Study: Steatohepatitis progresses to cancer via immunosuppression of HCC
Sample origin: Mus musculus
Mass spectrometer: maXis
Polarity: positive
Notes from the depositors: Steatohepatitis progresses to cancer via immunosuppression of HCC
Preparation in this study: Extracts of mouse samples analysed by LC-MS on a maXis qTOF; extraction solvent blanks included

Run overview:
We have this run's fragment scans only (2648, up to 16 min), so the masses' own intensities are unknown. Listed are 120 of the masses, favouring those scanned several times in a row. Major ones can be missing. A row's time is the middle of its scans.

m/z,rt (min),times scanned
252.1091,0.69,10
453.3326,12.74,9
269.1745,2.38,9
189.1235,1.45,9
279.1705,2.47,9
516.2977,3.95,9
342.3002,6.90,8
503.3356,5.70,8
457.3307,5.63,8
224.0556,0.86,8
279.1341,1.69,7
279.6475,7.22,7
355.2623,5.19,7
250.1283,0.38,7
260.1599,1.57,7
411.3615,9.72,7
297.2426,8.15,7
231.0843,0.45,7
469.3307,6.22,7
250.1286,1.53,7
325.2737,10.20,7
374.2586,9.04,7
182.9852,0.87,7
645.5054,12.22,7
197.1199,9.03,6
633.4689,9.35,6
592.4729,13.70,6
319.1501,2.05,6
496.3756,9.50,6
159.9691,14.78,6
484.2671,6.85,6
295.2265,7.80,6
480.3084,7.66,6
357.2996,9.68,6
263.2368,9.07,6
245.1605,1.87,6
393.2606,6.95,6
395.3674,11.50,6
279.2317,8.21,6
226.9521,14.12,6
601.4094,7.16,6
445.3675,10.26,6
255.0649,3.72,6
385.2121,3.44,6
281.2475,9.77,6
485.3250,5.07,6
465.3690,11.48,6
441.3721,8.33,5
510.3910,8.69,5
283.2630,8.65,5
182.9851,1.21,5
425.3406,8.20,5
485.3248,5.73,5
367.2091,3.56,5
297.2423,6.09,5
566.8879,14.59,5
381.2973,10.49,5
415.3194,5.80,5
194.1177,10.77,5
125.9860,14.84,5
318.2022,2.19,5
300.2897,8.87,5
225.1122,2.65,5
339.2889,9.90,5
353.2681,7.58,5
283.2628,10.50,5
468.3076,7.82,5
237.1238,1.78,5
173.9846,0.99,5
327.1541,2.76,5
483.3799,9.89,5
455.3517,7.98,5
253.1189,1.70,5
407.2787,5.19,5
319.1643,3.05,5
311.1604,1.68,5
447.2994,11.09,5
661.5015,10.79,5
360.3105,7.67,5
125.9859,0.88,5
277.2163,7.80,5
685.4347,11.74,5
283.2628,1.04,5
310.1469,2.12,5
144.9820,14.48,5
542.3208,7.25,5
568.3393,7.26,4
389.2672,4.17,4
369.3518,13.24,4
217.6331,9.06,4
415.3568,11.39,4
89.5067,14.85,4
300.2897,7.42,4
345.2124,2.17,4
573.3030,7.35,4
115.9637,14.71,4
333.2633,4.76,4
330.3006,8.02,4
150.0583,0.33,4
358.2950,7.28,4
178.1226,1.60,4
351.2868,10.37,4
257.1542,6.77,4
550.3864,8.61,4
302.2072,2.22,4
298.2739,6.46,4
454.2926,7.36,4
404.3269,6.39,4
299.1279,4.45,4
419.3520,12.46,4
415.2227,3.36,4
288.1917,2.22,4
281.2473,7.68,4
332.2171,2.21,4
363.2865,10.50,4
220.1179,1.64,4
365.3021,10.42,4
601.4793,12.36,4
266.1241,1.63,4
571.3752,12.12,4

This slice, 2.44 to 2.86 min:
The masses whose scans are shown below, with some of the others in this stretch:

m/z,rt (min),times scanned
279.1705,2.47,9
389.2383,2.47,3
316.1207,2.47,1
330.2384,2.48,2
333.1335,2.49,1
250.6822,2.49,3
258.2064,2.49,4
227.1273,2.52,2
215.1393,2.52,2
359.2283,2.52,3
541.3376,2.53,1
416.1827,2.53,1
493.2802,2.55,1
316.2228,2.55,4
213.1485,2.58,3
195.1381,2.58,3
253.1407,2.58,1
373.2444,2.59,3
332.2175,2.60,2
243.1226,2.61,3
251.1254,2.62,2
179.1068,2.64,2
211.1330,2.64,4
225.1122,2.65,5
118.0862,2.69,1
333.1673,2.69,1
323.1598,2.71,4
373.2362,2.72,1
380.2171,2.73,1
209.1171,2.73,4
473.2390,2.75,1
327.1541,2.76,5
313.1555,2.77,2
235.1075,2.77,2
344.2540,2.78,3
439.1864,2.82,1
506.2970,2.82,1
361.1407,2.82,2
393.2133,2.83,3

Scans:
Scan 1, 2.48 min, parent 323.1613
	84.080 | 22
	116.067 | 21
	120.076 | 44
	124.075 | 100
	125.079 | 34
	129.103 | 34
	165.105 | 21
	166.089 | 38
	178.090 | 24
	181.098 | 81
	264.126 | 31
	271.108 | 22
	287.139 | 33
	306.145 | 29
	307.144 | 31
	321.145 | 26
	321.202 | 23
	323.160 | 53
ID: Small ions: 124.075 C7H10NO+, 84.080 C5H10N+. Often a marker: 84.080 (lysine or pipecolate immonium); isomers are possible.

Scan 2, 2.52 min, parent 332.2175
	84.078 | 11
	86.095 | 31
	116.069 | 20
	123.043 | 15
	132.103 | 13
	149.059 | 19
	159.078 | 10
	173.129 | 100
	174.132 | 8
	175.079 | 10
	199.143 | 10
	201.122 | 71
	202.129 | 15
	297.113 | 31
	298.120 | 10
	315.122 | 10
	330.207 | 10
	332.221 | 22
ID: Tentative composition C15H30N3O5+. Estimated probability 0.87.
Assigned peaks:
  m/z 201.122 C9H17N2O3+
  m/z 199.143 C10H19N2O2+
  m/z 173.129 C8H17N2O2+
  m/z 159.078 C9H9N3+•
  m/z 149.059 C9H9O2+
  m/z 123.043 C7H7O2+
Ranked candidates for C15H29N3O5 [M+H]+:
  Ser-Leu-Leu, CC(C)CC(NC(=O)C(CC(C)C)NC(=O)C(N)CO)C(=O)O (20%)
  Ser-Ile-Ile, CCC(C)C(NC(=O)C(NC(=O)C(N)CO)C(C)CC)C(=O)O (13%)
  Ser-Ile-Leu, CCC(C)C(NC(=O)C(N)CO)C(=O)NC(CC(C)C)C(=O)O (9%)
  Ser-Leu-Ile, CCC(C)C(NC(=O)C(CC(C)C)NC(=O)C(N)CO)C(=O)O (7%)
  Thr-Val-Leu, CC(C)CC(NC(=O)C(NC(=O)C(N)C(C)O)C(C)C)C(=O)O (7%)
  not listed (44%)

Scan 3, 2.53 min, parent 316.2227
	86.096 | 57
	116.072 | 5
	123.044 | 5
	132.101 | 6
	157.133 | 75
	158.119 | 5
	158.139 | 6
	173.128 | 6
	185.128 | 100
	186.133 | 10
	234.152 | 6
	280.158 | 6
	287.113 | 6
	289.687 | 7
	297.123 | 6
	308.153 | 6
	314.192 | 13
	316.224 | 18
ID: Likely formula C15H29N3O4 ([M+H]+, ion C15H30N3O4+). Estimated probability 0.82.
Assigned peaks:
  m/z 316.224 precursor
  m/z 185.128 C9H17N2O2+
  m/z 173.128 C8H17N2O2+
  m/z 157.133 C8H17N2O+
  m/z 132.101 C6H14NO2+
  m/z 123.044 C7H7O2+
  m/z 86.096 C5H12N+
Ranked candidates for C15H29N3O4 [M+H]+:
  Leu-Ala-Leu, CC(C)CC(N)C(=O)NC(C)C(=O)NC(CC(C)C)C(=O)O (14%)
  Ala-Ile-Ile, CCC(C)C(NC(=O)C(NC(=O)C(C)N)C(C)CC)C(=O)O (8%)
  Ala-Ile-Leu, CCC(C)C(NC(=O)C(C)N)C(=O)NC(CC(C)C)C(=O)O (7%)
  Ala-Leu-Ile, CCC(C)C(NC(=O)C(CC(C)C)NC(=O)C(C)N)C(=O)O (6%)
  Ile-Ala-Leu, CCC(C)C(N)C(=O)NC(C)C(=O)NC(CC(C)C)C(=O)O (6%)
  not listed (59%)

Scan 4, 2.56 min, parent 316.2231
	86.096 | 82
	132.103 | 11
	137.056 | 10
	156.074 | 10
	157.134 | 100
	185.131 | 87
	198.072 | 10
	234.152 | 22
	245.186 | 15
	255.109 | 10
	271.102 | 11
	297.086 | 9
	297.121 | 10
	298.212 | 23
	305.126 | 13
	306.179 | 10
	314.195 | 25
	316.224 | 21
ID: Likely formula C15H29N3O4 ([M+H]+, ion C15H30N3O4+). Estimated probability 0.79.
Assigned peaks:
  m/z 316.224 precursor
  m/z 298.212 C15H28N3O3+
  m/z 245.186 C12H25N2O3+
  m/z 157.134 C8H17N2O+
  m/z 137.056 C3H9N2O4+
  m/z 86.096 C5H12N+
Ranked candidates for C15H29N3O4 [M+H]+:
  Leu-Ala-Leu, CC(C)CC(N)C(=O)NC(C)C(=O)NC(CC(C)C)C(=O)O (15%)
  Ala-Ile-Ile, CCC(C)C(NC(=O)C(NC(=O)C(C)N)C(C)CC)C(=O)O (8%)
  Ala-Leu-Leu, CC(C)CC(NC(=O)C(CC(C)C)NC(=O)C(C)N)C(=O)O (5%)
  Ala-Ile-Leu, CCC(C)C(NC(=O)C(C)N)C(=O)NC(CC(C)C)C(=O)O (5%)
  Ala-Leu-Ile, CCC(C)C(NC(=O)C(CC(C)C)NC(=O)C(C)N)C(=O)O (5%)
  not listed (62%)

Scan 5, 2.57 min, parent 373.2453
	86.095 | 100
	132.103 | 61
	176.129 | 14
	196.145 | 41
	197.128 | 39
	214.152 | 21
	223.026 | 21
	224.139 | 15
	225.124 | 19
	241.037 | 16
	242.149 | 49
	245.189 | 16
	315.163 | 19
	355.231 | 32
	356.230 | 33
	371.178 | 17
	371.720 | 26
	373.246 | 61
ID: The ion is C17H33N4O5+. This scan alone may not settle the call.

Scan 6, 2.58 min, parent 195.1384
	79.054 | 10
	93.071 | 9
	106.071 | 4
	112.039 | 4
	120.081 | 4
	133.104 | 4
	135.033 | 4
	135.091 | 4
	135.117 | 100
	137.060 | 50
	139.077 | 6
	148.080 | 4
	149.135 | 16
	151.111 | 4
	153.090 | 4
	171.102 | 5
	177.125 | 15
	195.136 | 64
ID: Likely formula C12H18O2 ([M+H]+, ion C12H19O2+). Estimated probability 0.76.
Assigned peaks:
  m/z 195.136 precursor
  m/z 153.090 C9H13O2+
  m/z 151.111 C10H15O+
  m/z 137.060 C8H9O2+
  m/z 135.117 C10H15+
  m/z 79.054 C6H7+
Ranked candidates for C12H18O2 [M+H]+:
  C=C(C)C1CC=C(C)C(OC(C)=O)C1 (5%)
  2-[(1R)-2-pent-2-enylcyclopent-2-en-1-yl]acetic acid, CCC=CCC1=CCCC1CC(=O)O (5%)
  C=C(COC(C)=O)C1CC=C(C)CC1 (4%)
  not listed (86%)

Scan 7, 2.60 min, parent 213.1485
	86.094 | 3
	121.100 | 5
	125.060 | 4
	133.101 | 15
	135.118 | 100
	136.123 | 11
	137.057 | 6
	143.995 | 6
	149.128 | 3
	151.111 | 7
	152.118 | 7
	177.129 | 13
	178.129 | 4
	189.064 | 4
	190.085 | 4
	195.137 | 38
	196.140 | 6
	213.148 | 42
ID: The ion is C12H21O3+. This scan alone may not settle the call.

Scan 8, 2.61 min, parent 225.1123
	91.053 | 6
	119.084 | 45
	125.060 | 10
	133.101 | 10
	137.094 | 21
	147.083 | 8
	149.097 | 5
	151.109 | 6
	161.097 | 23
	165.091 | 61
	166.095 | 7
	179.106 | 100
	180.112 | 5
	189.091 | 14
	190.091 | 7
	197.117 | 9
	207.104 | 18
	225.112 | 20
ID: The ion is C12H17O4+. This scan alone may not settle the call. Estimated probability 0.98.
Assigned peaks:
  m/z 225.112 precursor
  m/z 197.117 C11H17O3+
  m/z 189.091 C12H13O2+
  m/z 179.106 C11H15O2+
  m/z 165.091 C10H13O2+
  m/z 161.097 C11H13O+
  m/z 149.097 C10H13O+
  m/z 133.101 C10H13+
  m/z 125.060 C7H9O2+

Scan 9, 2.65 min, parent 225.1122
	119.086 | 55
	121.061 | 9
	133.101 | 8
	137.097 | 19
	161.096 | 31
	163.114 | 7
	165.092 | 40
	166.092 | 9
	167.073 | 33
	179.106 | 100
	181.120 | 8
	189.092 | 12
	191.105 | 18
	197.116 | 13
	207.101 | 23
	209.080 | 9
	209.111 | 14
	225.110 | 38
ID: Tentative composition C12H17O4+. This scan alone may not settle the call. Estimated probability 0.89.
Assigned peaks:
  m/z 225.110 precursor
  m/z 209.080 C11H13O4+
  m/z 207.101 C12H15O3+
  m/z 197.116 C11H17O3+
  m/z 179.106 C11H15O2+
  m/z 161.096 C11H13O+
  m/z 137.097 C9H13O+
  m/z 133.101 C10H13+
  m/z 119.086 C9H11+

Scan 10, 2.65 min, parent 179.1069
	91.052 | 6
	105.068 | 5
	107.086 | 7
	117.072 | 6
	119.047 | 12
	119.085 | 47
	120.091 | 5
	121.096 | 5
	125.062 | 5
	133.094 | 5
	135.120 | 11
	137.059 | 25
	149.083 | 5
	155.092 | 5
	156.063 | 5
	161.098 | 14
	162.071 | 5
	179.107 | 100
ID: The ion is C11H15O2+.

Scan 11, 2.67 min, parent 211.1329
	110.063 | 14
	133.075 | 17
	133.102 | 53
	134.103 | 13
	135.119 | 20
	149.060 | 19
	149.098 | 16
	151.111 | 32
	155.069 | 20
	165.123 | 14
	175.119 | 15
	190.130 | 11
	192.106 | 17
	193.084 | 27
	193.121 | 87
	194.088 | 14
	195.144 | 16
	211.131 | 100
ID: The ion is C12H19O3+.

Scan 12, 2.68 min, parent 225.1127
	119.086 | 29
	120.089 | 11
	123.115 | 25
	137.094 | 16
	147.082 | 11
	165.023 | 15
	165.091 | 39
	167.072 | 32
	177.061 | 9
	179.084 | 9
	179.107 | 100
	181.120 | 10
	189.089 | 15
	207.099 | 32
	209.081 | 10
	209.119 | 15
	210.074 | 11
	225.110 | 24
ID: Tentative composition C12H17O4+.

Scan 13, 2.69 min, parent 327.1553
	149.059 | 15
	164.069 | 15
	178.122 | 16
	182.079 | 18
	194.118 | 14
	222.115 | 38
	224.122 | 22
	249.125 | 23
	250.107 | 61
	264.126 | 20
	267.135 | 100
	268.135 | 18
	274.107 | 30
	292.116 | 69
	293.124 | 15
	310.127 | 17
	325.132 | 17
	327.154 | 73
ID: Tentative composition C15H23N2O6+. This scan alone may not settle the call.

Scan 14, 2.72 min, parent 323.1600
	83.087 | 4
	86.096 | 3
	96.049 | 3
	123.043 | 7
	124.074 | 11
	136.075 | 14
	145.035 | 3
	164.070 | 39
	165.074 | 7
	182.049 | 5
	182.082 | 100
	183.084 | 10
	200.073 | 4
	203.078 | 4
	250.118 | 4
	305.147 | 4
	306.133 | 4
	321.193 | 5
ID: Likely formula C16H22N2O5 ([M+H]+, ion C16H23N2O5+). This scan alone may not settle the call. Estimated probability 0.74.
Assigned peaks:
  m/z 182.082 C9H12NO3+
  m/z 164.070 C9H10NO2+
  m/z 136.075 C8H10NO+

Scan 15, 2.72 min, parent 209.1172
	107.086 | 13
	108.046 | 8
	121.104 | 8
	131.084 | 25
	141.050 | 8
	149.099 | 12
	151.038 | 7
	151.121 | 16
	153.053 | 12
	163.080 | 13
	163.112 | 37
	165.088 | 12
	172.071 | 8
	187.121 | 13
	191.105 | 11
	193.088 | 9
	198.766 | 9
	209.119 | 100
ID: Neutral losses: CH2O2 to 163.112, C4H8 to 153.053. Small ions: 163.112 C11H15O+.

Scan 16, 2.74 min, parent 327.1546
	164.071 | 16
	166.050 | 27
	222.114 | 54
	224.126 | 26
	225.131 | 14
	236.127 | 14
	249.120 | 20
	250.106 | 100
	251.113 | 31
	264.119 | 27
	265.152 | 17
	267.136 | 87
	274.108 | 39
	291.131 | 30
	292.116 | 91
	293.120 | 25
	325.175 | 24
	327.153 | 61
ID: The ion is C15H23N2O6+. This scan alone may not settle the call.

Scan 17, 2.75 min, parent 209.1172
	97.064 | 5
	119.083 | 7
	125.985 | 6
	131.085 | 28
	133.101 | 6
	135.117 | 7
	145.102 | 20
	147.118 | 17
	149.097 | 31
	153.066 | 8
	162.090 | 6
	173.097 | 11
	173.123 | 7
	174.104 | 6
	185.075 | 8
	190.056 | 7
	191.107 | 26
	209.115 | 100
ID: Neutral losses: H2O to 191.107, 2 H2O to 173.097, C2H4O2 to 149.097, C2H2O3 to 135.117. Small ions: 153.066 C7H9N2O2+, 135.117 C10H15+, 133.101 C10H13+, 131.085 C10H11+.

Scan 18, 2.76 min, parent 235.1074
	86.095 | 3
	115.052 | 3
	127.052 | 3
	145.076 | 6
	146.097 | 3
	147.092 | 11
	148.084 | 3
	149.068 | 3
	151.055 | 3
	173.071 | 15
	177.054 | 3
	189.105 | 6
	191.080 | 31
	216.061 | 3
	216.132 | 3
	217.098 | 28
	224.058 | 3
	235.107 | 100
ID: The ion is C12H15N2O3+. This scan alone may not settle the call.

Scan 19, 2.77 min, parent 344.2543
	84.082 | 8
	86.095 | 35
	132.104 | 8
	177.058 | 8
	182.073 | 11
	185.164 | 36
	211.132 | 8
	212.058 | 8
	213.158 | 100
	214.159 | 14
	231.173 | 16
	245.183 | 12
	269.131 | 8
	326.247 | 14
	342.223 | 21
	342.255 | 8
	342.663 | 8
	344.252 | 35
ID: Tentative composition C17H34N3O4+. This scan alone may not settle the call.

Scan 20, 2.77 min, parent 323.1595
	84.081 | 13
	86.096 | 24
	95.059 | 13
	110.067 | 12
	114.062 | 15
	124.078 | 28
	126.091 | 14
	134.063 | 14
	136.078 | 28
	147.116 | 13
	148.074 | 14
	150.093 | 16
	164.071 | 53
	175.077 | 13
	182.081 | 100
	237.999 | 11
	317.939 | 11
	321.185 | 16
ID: Tentative composition C16H23N2O5+. Estimated probability 0.59.
Assigned peaks:
  m/z 182.081 C9H12NO3+
  m/z 164.071 C9H10NO2+
  m/z 147.116 C11H15+
  m/z 126.091 C7H12NO+
  m/z 86.096 C5H12N+
  m/z 84.081 C5H10N+
Ranked candidates for C16H22N2O5 [M+H]+:
  CC(C)CNC(=O)COC(=O)CN1C(=O)C2CC=CCC2C1=O (5%)
  CCC(C)C(NC(=O)COc1ccc(NC(C)=O)cc1)C(=O)O (in silico) (3%)
  CCC(C)NC(=O)COC(=O)CN1C(=O)C2CC=CCC2C1=O (3%)
  not listed (89%)

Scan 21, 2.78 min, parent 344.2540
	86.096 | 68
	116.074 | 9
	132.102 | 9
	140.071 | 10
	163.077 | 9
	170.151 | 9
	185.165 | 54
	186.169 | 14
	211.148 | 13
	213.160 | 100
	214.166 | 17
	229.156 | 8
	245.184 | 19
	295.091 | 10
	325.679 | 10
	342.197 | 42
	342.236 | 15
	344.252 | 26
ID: Likely formula C17H33N3O4 ([M+H]+, ion C17H34N3O4+). This scan alone may not settle the call. Estimated probability 0.74.
Assigned peaks:
  m/z 344.252 precursor
  m/z 213.160 C11H21N2O2+
  m/z 211.148 C16H19+
  m/z 185.165 C10H21N2O+
  m/z 140.071 C7H10NO2+
  m/z 132.102 C6H14NO2+
  m/z 86.096 C5H12N+
Ranked candidates for C17H33N3O4 [M+H]+:
  Val-Ile-Ile, CCC(C)C(NC(=O)C(NC(=O)C(N)C(C)C)C(C)CC)C(=O)O (25%)
  Val-Ile-Leu, CCC(C)C(NC(=O)C(N)C(C)C)C(=O)NC(CC(C)C)C(=O)O (5%)
  Ile-Val-Ile, CCC(C)C(N)C(=O)NC(C(=O)NC(C(=O)O)C(C)CC)C(C)C (3%)
  Ile-Val-Leu, CCC(C)C(N)C(=O)NC(C(=O)NC(CC(C)C)C(=O)O)C(C)C (3%)
  Leu-Val-Ile, CCC(C)C(NC(=O)C(NC(=O)C(N)CC(C)C)C(C)C)C(=O)O (3%)
  not listed (61%)

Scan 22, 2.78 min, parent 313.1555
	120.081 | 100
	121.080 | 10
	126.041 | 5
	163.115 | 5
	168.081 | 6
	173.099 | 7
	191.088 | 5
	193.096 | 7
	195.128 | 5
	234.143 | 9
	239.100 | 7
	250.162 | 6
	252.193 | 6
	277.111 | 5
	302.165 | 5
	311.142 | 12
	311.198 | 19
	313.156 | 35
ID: Likely formula C18H20N2O3 ([M+H]+, ion C18H21N2O3+). Estimated probability 0.73. Likely class: Carboxylic acids and derivatives.
Assigned peaks:
  m/z 313.156 precursor
  m/z 193.096 C10H13N2O2+
  m/z 168.081 C12H10N+
  m/z 120.081 C8H10N+
Ranked candidates for C18H20N2O3 [M+H]+:
  Phe-Phe, NC(Cc1ccccc1)C(=O)NC(Cc1ccccc1)C(=O)O (35%)
  not listed (65%)

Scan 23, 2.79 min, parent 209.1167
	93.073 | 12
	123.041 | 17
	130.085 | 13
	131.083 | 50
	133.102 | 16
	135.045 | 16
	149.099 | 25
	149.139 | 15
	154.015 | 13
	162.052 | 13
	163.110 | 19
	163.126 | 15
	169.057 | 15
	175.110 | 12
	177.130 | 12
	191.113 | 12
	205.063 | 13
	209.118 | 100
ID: The ion is C12H17O3+. This scan alone may not settle the call. Much of the strong signal is not assigned to this ion.

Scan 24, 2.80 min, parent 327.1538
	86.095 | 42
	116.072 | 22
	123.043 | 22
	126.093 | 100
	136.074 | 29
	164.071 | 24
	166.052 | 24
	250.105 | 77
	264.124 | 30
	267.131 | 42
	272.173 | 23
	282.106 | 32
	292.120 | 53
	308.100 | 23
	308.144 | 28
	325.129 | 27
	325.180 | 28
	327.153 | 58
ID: Tentative composition C15H23N2O6+. This scan alone may not settle the call.

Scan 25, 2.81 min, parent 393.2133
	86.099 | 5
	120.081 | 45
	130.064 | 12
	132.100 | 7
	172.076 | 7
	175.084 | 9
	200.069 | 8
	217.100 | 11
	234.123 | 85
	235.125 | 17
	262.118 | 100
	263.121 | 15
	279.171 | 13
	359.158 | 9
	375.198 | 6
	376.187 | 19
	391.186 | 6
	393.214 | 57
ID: Likely formula C19H28N4O5 ([M+H]+, ion C19H29N4O5+). Estimated probability 0.98. Likely class: Polypeptides.
Assigned peaks:
  m/z 393.214 precursor
  m/z 376.187 C19H26N3O5+
  m/z 279.171 C15H23N2O3+
  m/z 262.118 C13H16N3O3+
  m/z 234.123 C12H16N3O2+
  m/z 130.064 C9H8N+
  m/z 120.081 C8H10N+
Ranked candidates for C19H28N4O5 [M+H]+:
  Asn-Phe-Leu, CC(C)CC(NC(=O)C(Cc1ccccc1)NC(=O)C(N)CC(N)=O)C(=O)O (19%)
  Asn-Phe-Ile, CCC(C)C(NC(=O)C(Cc1ccccc1)NC(=O)C(N)CC(N)=O)C(=O)O (3%)
  not listed (78%)

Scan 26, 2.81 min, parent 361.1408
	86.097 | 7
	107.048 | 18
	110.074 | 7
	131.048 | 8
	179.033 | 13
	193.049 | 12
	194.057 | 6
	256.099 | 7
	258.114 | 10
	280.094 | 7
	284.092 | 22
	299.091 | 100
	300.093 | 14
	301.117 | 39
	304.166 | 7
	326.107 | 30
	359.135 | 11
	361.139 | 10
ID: Tentative composition C18H21N2O6+. This scan alone may not settle the call. Estimated probability 0.78.
Assigned peaks:
  m/z 361.139 precursor
  m/z 301.117 C16H17N2O4+
  m/z 299.091 C17H15O5+
  m/z 284.092 C16H14NO4+
  m/z 193.049 C10H9O4+
  m/z 179.033 C9H7O4+

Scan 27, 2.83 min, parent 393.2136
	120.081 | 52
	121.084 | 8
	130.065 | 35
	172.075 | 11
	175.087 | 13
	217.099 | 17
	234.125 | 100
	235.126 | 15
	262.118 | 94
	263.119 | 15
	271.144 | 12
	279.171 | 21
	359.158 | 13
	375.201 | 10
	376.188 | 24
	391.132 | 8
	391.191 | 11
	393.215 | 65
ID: Tentative formulas, best first: C19H29N4O5+, score 0.20. Neutral losses: NH3 to 376.188. Small ions: 130.065 C9H8N+, 120.081 C8H10N+. Often a marker: 130.065 (indole methylene), 120.081 (phenylalanine immonium); isomers are possible.

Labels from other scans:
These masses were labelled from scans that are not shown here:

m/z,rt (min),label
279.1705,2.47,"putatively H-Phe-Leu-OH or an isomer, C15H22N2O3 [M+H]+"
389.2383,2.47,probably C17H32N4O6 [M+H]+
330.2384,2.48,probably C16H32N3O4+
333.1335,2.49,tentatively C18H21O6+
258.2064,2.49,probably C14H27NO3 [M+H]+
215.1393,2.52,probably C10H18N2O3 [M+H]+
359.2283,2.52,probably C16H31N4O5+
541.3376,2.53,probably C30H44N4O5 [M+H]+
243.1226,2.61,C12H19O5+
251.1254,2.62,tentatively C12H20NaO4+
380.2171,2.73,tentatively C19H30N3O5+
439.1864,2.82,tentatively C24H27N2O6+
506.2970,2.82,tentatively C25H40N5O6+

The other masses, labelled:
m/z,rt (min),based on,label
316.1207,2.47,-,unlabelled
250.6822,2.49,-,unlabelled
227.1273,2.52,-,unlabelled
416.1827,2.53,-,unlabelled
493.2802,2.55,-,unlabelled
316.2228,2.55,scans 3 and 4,probably C15H29N3O4 [M+H]+
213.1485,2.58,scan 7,probably C12H21O3+
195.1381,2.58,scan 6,probably C12H18O2 [M+H]+
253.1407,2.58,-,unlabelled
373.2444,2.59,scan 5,probably C17H33N4O5+
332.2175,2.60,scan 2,tentatively C15H30N3O5+
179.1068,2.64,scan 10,probably C11H15O2+
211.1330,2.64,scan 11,probably C12H19O3+
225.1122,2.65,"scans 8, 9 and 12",probably C12H17O4+
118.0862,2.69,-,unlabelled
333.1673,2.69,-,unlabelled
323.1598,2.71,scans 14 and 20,probably C16H22N2O5 [M+H]+
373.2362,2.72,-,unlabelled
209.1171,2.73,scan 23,probably C12H17O3+ (the spectrum may be mixed)
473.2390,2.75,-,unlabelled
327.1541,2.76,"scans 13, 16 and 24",tentatively C15H23N2O6+
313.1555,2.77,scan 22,probably C18H20N2O3 [M+H]+
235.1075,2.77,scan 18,probably C12H15N2O3+
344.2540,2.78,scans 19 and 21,probably C17H33N3O4 [M+H]+
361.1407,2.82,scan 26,tentatively C18H21N2O6+
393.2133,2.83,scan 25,probably C19H28N4O5 [M+H]+